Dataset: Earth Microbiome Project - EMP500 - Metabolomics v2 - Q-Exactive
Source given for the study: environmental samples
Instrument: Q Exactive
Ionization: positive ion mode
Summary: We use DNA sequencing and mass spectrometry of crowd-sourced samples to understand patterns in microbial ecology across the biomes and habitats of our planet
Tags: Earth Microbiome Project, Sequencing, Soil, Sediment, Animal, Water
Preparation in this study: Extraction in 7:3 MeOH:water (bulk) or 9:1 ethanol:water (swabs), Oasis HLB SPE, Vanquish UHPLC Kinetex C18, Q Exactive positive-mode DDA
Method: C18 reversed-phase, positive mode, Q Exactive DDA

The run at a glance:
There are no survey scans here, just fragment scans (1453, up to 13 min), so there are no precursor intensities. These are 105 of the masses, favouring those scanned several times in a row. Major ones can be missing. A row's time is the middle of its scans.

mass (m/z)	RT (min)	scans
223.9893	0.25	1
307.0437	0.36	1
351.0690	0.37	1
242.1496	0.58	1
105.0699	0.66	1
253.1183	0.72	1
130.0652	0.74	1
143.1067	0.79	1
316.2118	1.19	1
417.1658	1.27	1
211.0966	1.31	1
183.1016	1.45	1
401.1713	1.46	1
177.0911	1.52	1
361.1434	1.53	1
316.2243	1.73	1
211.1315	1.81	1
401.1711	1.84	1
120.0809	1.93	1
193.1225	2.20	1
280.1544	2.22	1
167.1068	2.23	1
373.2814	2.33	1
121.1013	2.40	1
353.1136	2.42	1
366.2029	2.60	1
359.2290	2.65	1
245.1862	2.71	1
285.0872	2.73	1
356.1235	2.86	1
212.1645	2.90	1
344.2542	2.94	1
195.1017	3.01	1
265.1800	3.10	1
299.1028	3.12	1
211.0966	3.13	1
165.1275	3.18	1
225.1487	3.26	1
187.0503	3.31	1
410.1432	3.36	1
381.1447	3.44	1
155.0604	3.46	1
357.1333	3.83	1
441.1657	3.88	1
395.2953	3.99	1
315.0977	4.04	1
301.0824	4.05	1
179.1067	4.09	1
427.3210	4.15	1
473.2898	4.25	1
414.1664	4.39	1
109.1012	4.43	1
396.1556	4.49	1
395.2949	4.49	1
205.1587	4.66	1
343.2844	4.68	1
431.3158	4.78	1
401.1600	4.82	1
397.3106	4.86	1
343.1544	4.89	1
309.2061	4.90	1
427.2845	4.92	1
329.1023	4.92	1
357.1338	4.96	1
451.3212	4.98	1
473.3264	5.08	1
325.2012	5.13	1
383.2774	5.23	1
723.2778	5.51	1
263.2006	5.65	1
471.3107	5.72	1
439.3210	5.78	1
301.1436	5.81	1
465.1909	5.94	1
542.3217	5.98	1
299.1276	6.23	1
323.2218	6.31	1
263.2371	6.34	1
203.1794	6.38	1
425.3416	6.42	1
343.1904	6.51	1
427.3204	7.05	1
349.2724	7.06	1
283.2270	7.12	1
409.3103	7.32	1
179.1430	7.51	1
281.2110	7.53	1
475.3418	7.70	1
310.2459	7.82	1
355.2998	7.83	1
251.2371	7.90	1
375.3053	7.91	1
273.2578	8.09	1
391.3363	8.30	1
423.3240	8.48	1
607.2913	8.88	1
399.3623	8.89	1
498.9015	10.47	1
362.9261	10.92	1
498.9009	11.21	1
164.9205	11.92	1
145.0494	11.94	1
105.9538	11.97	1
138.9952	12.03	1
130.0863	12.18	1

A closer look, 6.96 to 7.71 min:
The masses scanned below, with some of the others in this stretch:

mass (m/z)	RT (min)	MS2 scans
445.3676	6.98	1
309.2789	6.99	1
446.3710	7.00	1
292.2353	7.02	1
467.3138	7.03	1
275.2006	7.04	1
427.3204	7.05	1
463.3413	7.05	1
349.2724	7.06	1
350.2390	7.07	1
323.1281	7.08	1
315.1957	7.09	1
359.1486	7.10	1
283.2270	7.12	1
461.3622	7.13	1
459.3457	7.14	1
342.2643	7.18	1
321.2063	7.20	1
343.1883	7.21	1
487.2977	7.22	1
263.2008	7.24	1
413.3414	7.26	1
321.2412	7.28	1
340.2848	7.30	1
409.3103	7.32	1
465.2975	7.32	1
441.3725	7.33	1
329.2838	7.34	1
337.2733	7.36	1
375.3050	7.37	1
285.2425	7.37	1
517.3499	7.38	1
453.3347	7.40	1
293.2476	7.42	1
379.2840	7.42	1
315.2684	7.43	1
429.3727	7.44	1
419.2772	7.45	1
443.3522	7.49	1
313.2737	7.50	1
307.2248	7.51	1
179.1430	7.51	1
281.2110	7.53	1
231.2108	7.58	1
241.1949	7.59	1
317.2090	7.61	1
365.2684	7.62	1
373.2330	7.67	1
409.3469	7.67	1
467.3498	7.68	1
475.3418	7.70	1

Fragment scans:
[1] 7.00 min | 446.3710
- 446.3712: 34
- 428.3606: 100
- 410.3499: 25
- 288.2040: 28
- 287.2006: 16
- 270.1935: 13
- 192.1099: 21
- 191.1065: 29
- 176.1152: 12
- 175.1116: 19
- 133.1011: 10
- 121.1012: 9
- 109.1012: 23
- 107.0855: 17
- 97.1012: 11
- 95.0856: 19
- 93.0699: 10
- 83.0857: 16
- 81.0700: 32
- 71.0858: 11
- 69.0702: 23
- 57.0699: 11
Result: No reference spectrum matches. No confident formula. Neutral losses: H2O to 428.3606, 2 H2O to 410.3499. Small ions: 109.1012 C8H13+, 107.0855 C8H11+, 97.1012 C7H13+, 95.0856 C7H11+, 93.0699 C7H9+, 83.0857 C6H11+, 81.0700 C6H9+, 71.0858 C5H11+, 69.0702 C5H9+, 57.0699 C4H9+.

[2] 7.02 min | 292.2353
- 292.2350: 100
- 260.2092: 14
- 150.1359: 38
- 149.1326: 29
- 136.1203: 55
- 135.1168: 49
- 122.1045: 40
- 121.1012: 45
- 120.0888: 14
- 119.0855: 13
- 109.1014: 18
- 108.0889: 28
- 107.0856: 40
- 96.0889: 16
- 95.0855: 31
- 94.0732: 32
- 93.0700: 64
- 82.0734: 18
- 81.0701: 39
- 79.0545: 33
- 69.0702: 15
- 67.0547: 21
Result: Composition C19H31O2+; not identified further. The selected precursor is its M+1 isotope peak.

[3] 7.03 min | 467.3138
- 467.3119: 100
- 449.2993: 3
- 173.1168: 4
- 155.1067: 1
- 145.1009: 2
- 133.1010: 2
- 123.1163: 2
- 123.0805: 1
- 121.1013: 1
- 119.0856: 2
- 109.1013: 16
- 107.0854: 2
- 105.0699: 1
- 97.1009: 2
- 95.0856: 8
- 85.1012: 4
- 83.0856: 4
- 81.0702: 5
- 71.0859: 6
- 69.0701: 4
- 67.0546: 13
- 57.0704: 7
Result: Best ion formula, uncertain: C28H44NaO4+.
Fragment ions:
467.3119 C28H44NaO4+ precursor
173.1168 C9H17O3+
155.1067 C9H15O2+
123.1163 C9H15+
123.0805 C8H11O+
119.0856 C9H11+
109.1013 C8H13+
107.0854 C8H11+
105.0699 C8H9+
97.1009 C7H13+
95.0856 C7H11+
85.1012 C6H13+
83.0856 C6H11+
81.0702 C6H9+
71.0859 C5H11+
69.0701 C5H9+
67.0546 C5H7+
57.0704 C4H9+

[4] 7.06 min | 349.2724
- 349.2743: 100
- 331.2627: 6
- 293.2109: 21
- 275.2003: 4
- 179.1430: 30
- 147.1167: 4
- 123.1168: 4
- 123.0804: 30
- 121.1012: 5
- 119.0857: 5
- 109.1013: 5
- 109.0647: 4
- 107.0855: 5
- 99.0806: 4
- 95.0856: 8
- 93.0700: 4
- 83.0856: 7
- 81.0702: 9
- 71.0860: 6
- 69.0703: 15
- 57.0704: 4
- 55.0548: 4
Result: Tentatively 12,15-Epoxy-13,14-dimethyleicosa-10,12,14-trienoic acid, CCCCCc1oc(C=CCCCCCCCCC(=O)O)c(C)c1C or a related isomer (C22H36O3, [M+H]+). A better scan would help confirm this.
Fragment ions:
349.2743 C22H37O3+ precursor
331.2627 C22H35O2+ (H2O lost)
293.2109 C18H29O3+ (C4H8 lost)
275.2003 C18H27O2+ (C4H10O lost)
179.1430 C12H19O+
123.1168 C9H15+
123.0804 C8H11O+
119.0857 C9H11+
109.1013 C8H13+
109.0647 C7H9O+
107.0855 C8H11+
99.0806 C6H11O+
95.0856 C7H11+
93.0700 C7H9+
83.0856 C6H11+
81.0702 C6H9+
71.0860 C5H11+
69.0703 C5H9+
57.0704 C4H9+
55.0548 C4H7+

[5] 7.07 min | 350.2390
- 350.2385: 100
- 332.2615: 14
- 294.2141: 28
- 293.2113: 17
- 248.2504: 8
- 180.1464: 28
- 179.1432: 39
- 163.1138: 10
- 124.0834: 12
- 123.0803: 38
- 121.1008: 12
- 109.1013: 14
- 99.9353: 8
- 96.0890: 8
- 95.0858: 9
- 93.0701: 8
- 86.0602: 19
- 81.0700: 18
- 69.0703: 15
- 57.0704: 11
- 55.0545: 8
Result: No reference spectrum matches. No confident formula. Small ions: 123.0803 C8H11O+, 109.1013 C8H13+, 95.0858 C7H11+, 93.0701 C7H9+, 86.0602 C4H8NO+, 81.0700 C6H9+, 69.0703 C5H9+, 57.0704 C4H9+, 55.0545 C4H7+.

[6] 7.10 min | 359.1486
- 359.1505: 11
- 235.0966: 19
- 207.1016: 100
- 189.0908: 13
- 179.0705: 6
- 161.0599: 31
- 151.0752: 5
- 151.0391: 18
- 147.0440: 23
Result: Tentatively COc1cc(C(=O)C(C)C(C)C(=O)c2ccc(O)c(OC)c2)ccc1O or a related isomer (C20H22O6, [M+H]+).
Fragment ions:
359.1505 C20H23O6+ precursor
235.0966 C13H15O4+
207.1016 C12H15O3+
189.0908 C12H13O2+
179.0705 C10H11O3+
161.0599 C10H9O2+
151.0752 C9H11O2+
151.0391 C8H7O3+
147.0440 C9H7O2+
Chance of each structure for C20H22O6 [M+H]+:
COc1cc(C(=O)C(C)C(C)C(=O)c2ccc(O)c(OC)c2)ccc1O: 30%
COc1cc(C(=O)C2COC(c3ccc(O)c(OC)c3)C2C)ccc1O: 3%
not listed: 67%

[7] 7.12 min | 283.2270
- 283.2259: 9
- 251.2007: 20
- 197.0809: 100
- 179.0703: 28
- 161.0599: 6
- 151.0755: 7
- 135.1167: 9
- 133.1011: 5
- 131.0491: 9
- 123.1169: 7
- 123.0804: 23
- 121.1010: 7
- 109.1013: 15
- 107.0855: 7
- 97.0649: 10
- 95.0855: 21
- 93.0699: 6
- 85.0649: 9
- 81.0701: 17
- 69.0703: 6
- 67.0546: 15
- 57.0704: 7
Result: Best ion formula, uncertain: C17H31O3+.

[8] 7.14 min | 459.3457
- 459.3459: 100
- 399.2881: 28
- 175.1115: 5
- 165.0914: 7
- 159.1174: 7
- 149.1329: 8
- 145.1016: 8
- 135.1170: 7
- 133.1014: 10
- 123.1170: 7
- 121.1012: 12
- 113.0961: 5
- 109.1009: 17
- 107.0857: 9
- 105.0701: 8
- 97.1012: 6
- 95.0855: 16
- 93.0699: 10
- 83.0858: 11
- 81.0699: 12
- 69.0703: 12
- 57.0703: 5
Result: Composition C29H47O4+; not identified further.
Fragment ions:
459.3459 C29H47O4+ precursor
175.1115 C12H15O+
165.0914 C10H13O2+
159.1174 C12H15+
149.1329 C11H17+
123.1170 C9H15+
113.0961 C7H13O+
109.1009 C8H13+
107.0857 C8H11+
105.0701 C8H9+
97.1012 C7H13+
95.0855 C7H11+
93.0699 C7H9+
83.0858 C6H11+
81.0699 C6H9+
69.0703 C5H9+
57.0703 C4H9+

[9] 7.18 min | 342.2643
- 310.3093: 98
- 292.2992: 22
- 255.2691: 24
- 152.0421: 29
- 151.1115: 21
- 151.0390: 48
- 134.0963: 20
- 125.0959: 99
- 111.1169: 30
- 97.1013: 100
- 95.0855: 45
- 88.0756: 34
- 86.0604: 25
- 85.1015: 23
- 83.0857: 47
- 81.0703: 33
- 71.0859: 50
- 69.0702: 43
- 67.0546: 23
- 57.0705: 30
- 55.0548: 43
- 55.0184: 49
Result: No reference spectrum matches. No confident formula. Small ions: 151.1115 C10H15O+, 134.0963 C9H12N+, 125.0959 C8H13O+, 111.1169 C8H15+, 97.1013 C7H13+, 95.0855 C7H11+, 88.0756 C4H10NO+, 86.0604 C4H8NO+, 85.1015 C6H13+, 83.0857 C6H11+, 81.0703 C6H9+, 71.0859 C5H11+, 69.0702 C5H9+, 67.0546 C5H7+.

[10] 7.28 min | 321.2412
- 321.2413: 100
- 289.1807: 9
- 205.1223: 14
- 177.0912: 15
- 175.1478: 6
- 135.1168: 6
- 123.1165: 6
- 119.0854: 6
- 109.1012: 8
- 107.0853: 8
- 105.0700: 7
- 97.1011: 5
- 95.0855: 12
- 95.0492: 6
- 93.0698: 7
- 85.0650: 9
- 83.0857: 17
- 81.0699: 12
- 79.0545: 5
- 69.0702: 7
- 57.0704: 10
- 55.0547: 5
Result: Best ion formula, uncertain: C20H33O3+. A better scan would help confirm this.
Fragment ions:
321.2413 C20H33O3+ precursor
205.1223 C13H17O2+
177.0912 C11H13O2+
175.1478 C13H19+
123.1165 C9H15+
119.0854 C9H11+
109.1012 C8H13+
107.0853 C8H11+
105.0700 C8H9+
97.1011 C7H13+
95.0855 C7H11+
95.0492 C6H7O+
93.0698 C7H9+
85.0650 C5H9O+
83.0857 C6H11+
81.0699 C6H9+
79.0545 C6H7+
69.0702 C5H9+
57.0704 C4H9+
55.0547 C4H7+

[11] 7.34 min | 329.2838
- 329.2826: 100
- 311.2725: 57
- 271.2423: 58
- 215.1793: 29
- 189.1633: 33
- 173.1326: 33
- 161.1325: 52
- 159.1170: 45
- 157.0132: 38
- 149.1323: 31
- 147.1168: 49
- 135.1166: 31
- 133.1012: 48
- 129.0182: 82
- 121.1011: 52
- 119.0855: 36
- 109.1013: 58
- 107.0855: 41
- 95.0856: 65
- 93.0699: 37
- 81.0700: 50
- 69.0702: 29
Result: Composition C23H37O+; not identified further.
Fragment ions:
329.2826 C23H37O+ precursor
311.2725 C23H35+ (H2O lost)
271.2423 C20H31+ (C3H6O lost)
215.1793 C16H23+
189.1633 C14H21+
173.1326 C13H17+
161.1325 C12H17+
159.1170 C12H15+
149.1323 C11H17+
119.0855 C9H11+
109.1013 C8H13+
107.0855 C8H11+
95.0856 C7H11+
93.0699 C7H9+
81.0700 C6H9+
69.0702 C5H9+

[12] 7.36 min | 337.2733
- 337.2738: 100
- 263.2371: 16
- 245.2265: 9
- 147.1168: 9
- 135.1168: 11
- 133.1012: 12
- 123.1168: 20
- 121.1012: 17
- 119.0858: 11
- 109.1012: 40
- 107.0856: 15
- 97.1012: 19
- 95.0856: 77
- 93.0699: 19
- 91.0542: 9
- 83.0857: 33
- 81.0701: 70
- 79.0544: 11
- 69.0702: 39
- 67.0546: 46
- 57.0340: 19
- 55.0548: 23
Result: Probably MG 18:2, C21H38O4, as [M+H-H2O]+.
Fragment ions:
337.2738 C21H37O3+ precursor
263.2371 C18H31O+ (C3H6O2 lost)
245.2265 C18H29+ (C3H8O3 lost)
123.1168 C9H15+
119.0858 C9H11+
109.1012 C8H13+
107.0856 C8H11+
97.1012 C7H13+
95.0856 C7H11+
93.0699 C7H9+
91.0542 C7H7+
83.0857 C6H11+
81.0701 C6H9+
79.0544 C6H7+
69.0702 C5H9+
67.0546 C5H7+
57.0340 C3H5O+
55.0548 C4H7+

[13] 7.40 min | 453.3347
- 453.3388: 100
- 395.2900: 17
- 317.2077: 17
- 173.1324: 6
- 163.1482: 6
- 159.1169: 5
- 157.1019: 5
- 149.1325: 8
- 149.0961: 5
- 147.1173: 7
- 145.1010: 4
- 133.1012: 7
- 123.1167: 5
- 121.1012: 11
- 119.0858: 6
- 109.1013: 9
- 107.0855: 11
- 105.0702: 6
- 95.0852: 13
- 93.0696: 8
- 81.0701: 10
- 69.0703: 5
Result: Best ion formula, uncertain: C30H45O3+. A better scan would help confirm this.
Fragment ions:
453.3388 C30H45O3+ precursor
173.1324 C13H17+
163.1482 C12H19+
159.1169 C12H15+
157.1019 C12H13+
149.1325 C11H17+
149.0961 C10H13O+
123.1167 C9H15+
119.0858 C9H11+
109.1013 C8H13+
107.0855 C8H11+
105.0702 C8H9+
95.0852 C7H11+
93.0696 C7H9+
81.0701 C6H9+
69.0703 C5H9+

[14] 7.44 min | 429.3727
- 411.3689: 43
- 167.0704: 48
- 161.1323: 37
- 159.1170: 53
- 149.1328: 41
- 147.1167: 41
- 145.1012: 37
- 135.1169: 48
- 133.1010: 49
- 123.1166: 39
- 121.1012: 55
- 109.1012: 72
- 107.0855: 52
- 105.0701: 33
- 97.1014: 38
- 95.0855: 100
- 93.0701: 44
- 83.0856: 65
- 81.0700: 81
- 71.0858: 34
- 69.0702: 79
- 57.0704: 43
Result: Tentatively CCC(CCC(C)C1CCC2C3C(=O)C=C4CC(O)CCC4(C)C3CCC12C)C(C)C or a related isomer (C29H48O2, [M+H]+).
Fragment ions:
161.1323 C12H17+
159.1170 C12H15+
149.1328 C11H17+
123.1166 C9H15+
109.1012 C8H13+
107.0855 C8H11+
105.0701 C8H9+
97.1014 C7H13+
95.0855 C7H11+
93.0701 C7H9+
83.0856 C6H11+
81.0700 C6H9+
71.0858 C5H11+
69.0702 C5H9+
57.0704 C4H9+
Chance of each structure for C29H48O2 [M+H]+:
CCC(CCC(C)C1CCC2C3C(=O)C=C4CC(O)CCC4(C)C3CCC12C)C(C)C: 27%
Stigmastane-3,6-dione, CCC(CCC(C)C1CCC2C3CC(=O)C4CC(=O)CCC4(C)C3CCC12C)C(C)C: 8%
CCC(CCC(C)C1CCC2C3C(C=O)=C4CC(O)CCC4(C)C3CCC12C)C(C)C: 4%
CCC(CCC(C)C1CCC2C3C(=O)C(=O)C4CCCCC4(C)C3CCC12C)C(C)C: 3%
not listed: 58%

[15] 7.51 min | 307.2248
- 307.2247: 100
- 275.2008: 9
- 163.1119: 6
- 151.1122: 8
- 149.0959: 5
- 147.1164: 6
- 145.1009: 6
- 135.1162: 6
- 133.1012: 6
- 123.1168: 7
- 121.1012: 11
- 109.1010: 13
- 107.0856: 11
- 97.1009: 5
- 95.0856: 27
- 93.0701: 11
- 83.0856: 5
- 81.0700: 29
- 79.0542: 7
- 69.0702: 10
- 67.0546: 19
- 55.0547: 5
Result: Best ion formula, uncertain: C17H32NaO3+. This ion alone may not settle the call.
Fragment ions:
307.2247 C17H32NaO3+ precursor
163.1119 C11H15O+
151.1122 C10H15O+
149.0959 C10H13O+
123.1168 C9H15+
109.1010 C8H13+
107.0856 C8H11+
97.1009 C7H13+
95.0856 C7H11+
93.0701 C7H9+
83.0856 C6H11+
81.0700 C6H9+
79.0542 C6H7+
69.0702 C5H9+
67.0546 C5H7+
55.0547 C4H7+

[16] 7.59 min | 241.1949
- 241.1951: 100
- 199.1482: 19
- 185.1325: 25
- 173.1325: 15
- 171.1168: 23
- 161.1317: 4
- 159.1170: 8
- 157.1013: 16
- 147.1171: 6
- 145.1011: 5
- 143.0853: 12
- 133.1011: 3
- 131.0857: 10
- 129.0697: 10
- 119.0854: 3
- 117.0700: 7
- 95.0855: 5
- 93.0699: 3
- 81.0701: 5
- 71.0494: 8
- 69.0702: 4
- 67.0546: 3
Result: Composition C18H25+; not identified further.
Fragment ions:
241.1951 C18H25+ precursor
199.1482 C15H19+ (C3H6 lost)
185.1325 C14H17+ (C4H8 lost)
173.1325 C13H17+ (C5H8 lost)
171.1168 C13H15+ (C5H10 lost)
161.1317 C12H17+ (C6H8 lost)
159.1170 C12H15+ (C6H10 lost)
157.1013 C12H13+ (C6H12 lost)
143.0853 C11H11+ (C7H14 lost)
131.0857 C10H11+
129.0697 C10H9+
119.0854 C9H11+
117.0700 C9H9+
95.0855 C7H11+
93.0699 C7H9+
81.0701 C6H9+
69.0702 C5H9+
67.0546 C5H7+

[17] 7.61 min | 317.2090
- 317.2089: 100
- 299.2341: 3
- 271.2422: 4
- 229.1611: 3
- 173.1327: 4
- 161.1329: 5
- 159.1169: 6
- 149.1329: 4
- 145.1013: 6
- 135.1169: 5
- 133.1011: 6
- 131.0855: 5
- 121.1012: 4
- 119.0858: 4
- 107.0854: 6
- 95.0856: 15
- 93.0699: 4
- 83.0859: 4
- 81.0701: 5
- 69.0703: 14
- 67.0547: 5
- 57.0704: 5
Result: Composition C18H30NaO3+; not identified further. This ion alone may not settle the call.
Fragment ions:
317.2089 C18H30NaO3+ precursor
173.1327 C13H17+
161.1329 C12H17+
159.1169 C12H15+
149.1329 C11H17+
131.0855 C10H11+
119.0858 C9H11+
107.0854 C8H11+
95.0856 C7H11+
93.0699 C7H9+
83.0859 C6H11+
81.0701 C6H9+
69.0703 C5H9+
67.0547 C5H7+
57.0704 C4H9+

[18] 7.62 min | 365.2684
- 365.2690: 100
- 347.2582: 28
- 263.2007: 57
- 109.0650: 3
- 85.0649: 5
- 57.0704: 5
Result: Composition C22H37O4+; not identified further.
Fragment ions:
365.2690 C22H37O4+ precursor
347.2582 C22H35O3+ (H2O lost)
263.2007 C17H27O2+
109.0650 C7H9O+
85.0649 C5H9O+
57.0704 C4H9+

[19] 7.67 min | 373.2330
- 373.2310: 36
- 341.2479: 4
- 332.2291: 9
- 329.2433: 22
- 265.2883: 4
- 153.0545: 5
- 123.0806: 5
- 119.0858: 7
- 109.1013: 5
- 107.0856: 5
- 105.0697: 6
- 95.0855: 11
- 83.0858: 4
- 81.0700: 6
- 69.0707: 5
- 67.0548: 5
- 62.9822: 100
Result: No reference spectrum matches. No confident formula. Neutral losses: CO2 to 329.2433. Small ions: 119.0858 C9H11+, 109.1013 C8H13+, 105.0697 C8H9+, 95.0855 C7H11+, 81.0700 C6H9+.

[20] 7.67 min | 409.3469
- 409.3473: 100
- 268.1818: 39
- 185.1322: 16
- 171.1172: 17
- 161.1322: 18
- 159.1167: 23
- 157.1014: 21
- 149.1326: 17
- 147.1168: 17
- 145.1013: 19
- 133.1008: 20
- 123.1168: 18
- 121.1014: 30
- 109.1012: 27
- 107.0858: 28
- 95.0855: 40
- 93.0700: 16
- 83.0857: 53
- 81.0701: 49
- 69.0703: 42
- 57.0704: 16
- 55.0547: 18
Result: Composition C29H45O+; not identified further.
Fragment ions:
409.3473 C29H45O+ precursor
268.1818 C19H24O+•
185.1322 C14H17+
171.1172 C13H15+
161.1322 C12H17+
159.1167 C12H15+
157.1014 C12H13+
149.1326 C11H17+
123.1168 C9H15+
109.1012 C8H13+
107.0858 C8H11+
95.0855 C7H11+
93.0700 C7H9+
83.0857 C6H11+
81.0701 C6H9+
69.0703 C5H9+
57.0704 C4H9+
55.0547 C4H7+

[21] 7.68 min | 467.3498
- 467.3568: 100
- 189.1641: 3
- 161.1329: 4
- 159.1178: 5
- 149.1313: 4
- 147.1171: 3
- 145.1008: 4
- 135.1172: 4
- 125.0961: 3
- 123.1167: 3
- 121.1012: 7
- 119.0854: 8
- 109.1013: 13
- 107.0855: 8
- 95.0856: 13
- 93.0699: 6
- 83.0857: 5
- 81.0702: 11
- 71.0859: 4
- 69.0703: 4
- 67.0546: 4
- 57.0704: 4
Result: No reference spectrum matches. Candidate ion formulas, none certain: C24H52O6P+ 0.41; C29H48NaO3+ 0.22. Small ions: 161.1329 C12H17+, 125.0961 C8H13O+, 123.1167 C9H15+, 119.0854 C9H11+, 109.1013 C8H13+, 107.0855 C8H11+, 95.0856 C7H11+, 93.0699 C7H9+, 83.0857 C6H11+, 81.0702 C6H9+, 71.0859 C5H11+, 69.0703 C5H9+, 67.0546 C5H7+, 57.0704 C4H9+.

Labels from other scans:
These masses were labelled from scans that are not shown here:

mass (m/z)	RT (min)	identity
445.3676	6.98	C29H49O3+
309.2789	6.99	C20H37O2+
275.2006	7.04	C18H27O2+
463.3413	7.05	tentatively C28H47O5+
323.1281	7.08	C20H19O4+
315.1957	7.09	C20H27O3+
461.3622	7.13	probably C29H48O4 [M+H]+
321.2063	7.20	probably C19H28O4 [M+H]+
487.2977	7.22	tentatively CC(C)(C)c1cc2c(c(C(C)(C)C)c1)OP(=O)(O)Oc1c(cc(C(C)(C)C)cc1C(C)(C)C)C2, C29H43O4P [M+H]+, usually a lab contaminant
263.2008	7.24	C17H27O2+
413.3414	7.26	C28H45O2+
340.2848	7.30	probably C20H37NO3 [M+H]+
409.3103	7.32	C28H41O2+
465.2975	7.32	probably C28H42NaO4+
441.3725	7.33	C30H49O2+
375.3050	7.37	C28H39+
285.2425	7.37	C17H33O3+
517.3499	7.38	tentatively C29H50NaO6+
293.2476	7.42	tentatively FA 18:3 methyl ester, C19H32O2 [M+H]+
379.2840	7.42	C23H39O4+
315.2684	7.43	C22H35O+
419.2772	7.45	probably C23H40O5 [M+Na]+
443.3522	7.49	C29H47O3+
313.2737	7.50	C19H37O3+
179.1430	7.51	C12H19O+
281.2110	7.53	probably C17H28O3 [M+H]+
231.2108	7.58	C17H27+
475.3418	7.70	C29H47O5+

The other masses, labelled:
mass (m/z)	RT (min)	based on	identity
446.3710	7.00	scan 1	not assigned
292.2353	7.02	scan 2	perhaps an isotope peak of C19H31O2+
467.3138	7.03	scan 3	tentatively C28H44NaO4+
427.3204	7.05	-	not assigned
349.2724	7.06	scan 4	tentatively 12,15-Epoxy-13,14-dimethyleicosa-10,12,14-trienoic acid or an isomer, C22H36O3 [M+H]+
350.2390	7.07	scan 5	not assigned
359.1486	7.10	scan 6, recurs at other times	tentatively COc1cc(C(=O)C(C)C(C)C(=O)c2ccc(O)c(OC)c2)ccc1O or an isomer, C20H22O6 [M+H]+ (perhaps background, or a peak's tail)
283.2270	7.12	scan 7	tentatively C17H31O3+
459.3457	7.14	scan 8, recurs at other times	C29H47O4+ (perhaps background, or a peak's tail)
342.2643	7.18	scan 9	not assigned
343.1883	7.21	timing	probably [M+Na]+ of the molecule that gives 321.2063 (C19H28O4)
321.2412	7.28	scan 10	tentatively C20H33O3+
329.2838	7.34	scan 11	C23H37O+
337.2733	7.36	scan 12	likely MG 18:2, C21H38O4 [M+H-H2O]+
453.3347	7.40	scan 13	tentatively C30H45O3+
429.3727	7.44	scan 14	tentatively CCC(CCC(C)C1CCC2C3C(=O)C=C4CC(O)CCC4(C)C3CCC12C)C(C)C or an isomer, C29H48O2 [M+H]+
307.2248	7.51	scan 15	tentatively C17H32NaO3+
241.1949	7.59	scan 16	C18H25+
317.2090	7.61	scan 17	probably C18H30NaO3+
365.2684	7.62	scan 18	C22H37O4+
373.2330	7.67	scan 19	not assigned
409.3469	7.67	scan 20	C29H45O+
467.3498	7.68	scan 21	not assigned

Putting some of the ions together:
- At 7.20 min, 2 masses probably come from one molecule, C19H28O4: 321.2063 [M+H]+ and 343.1883 [M+Na]+.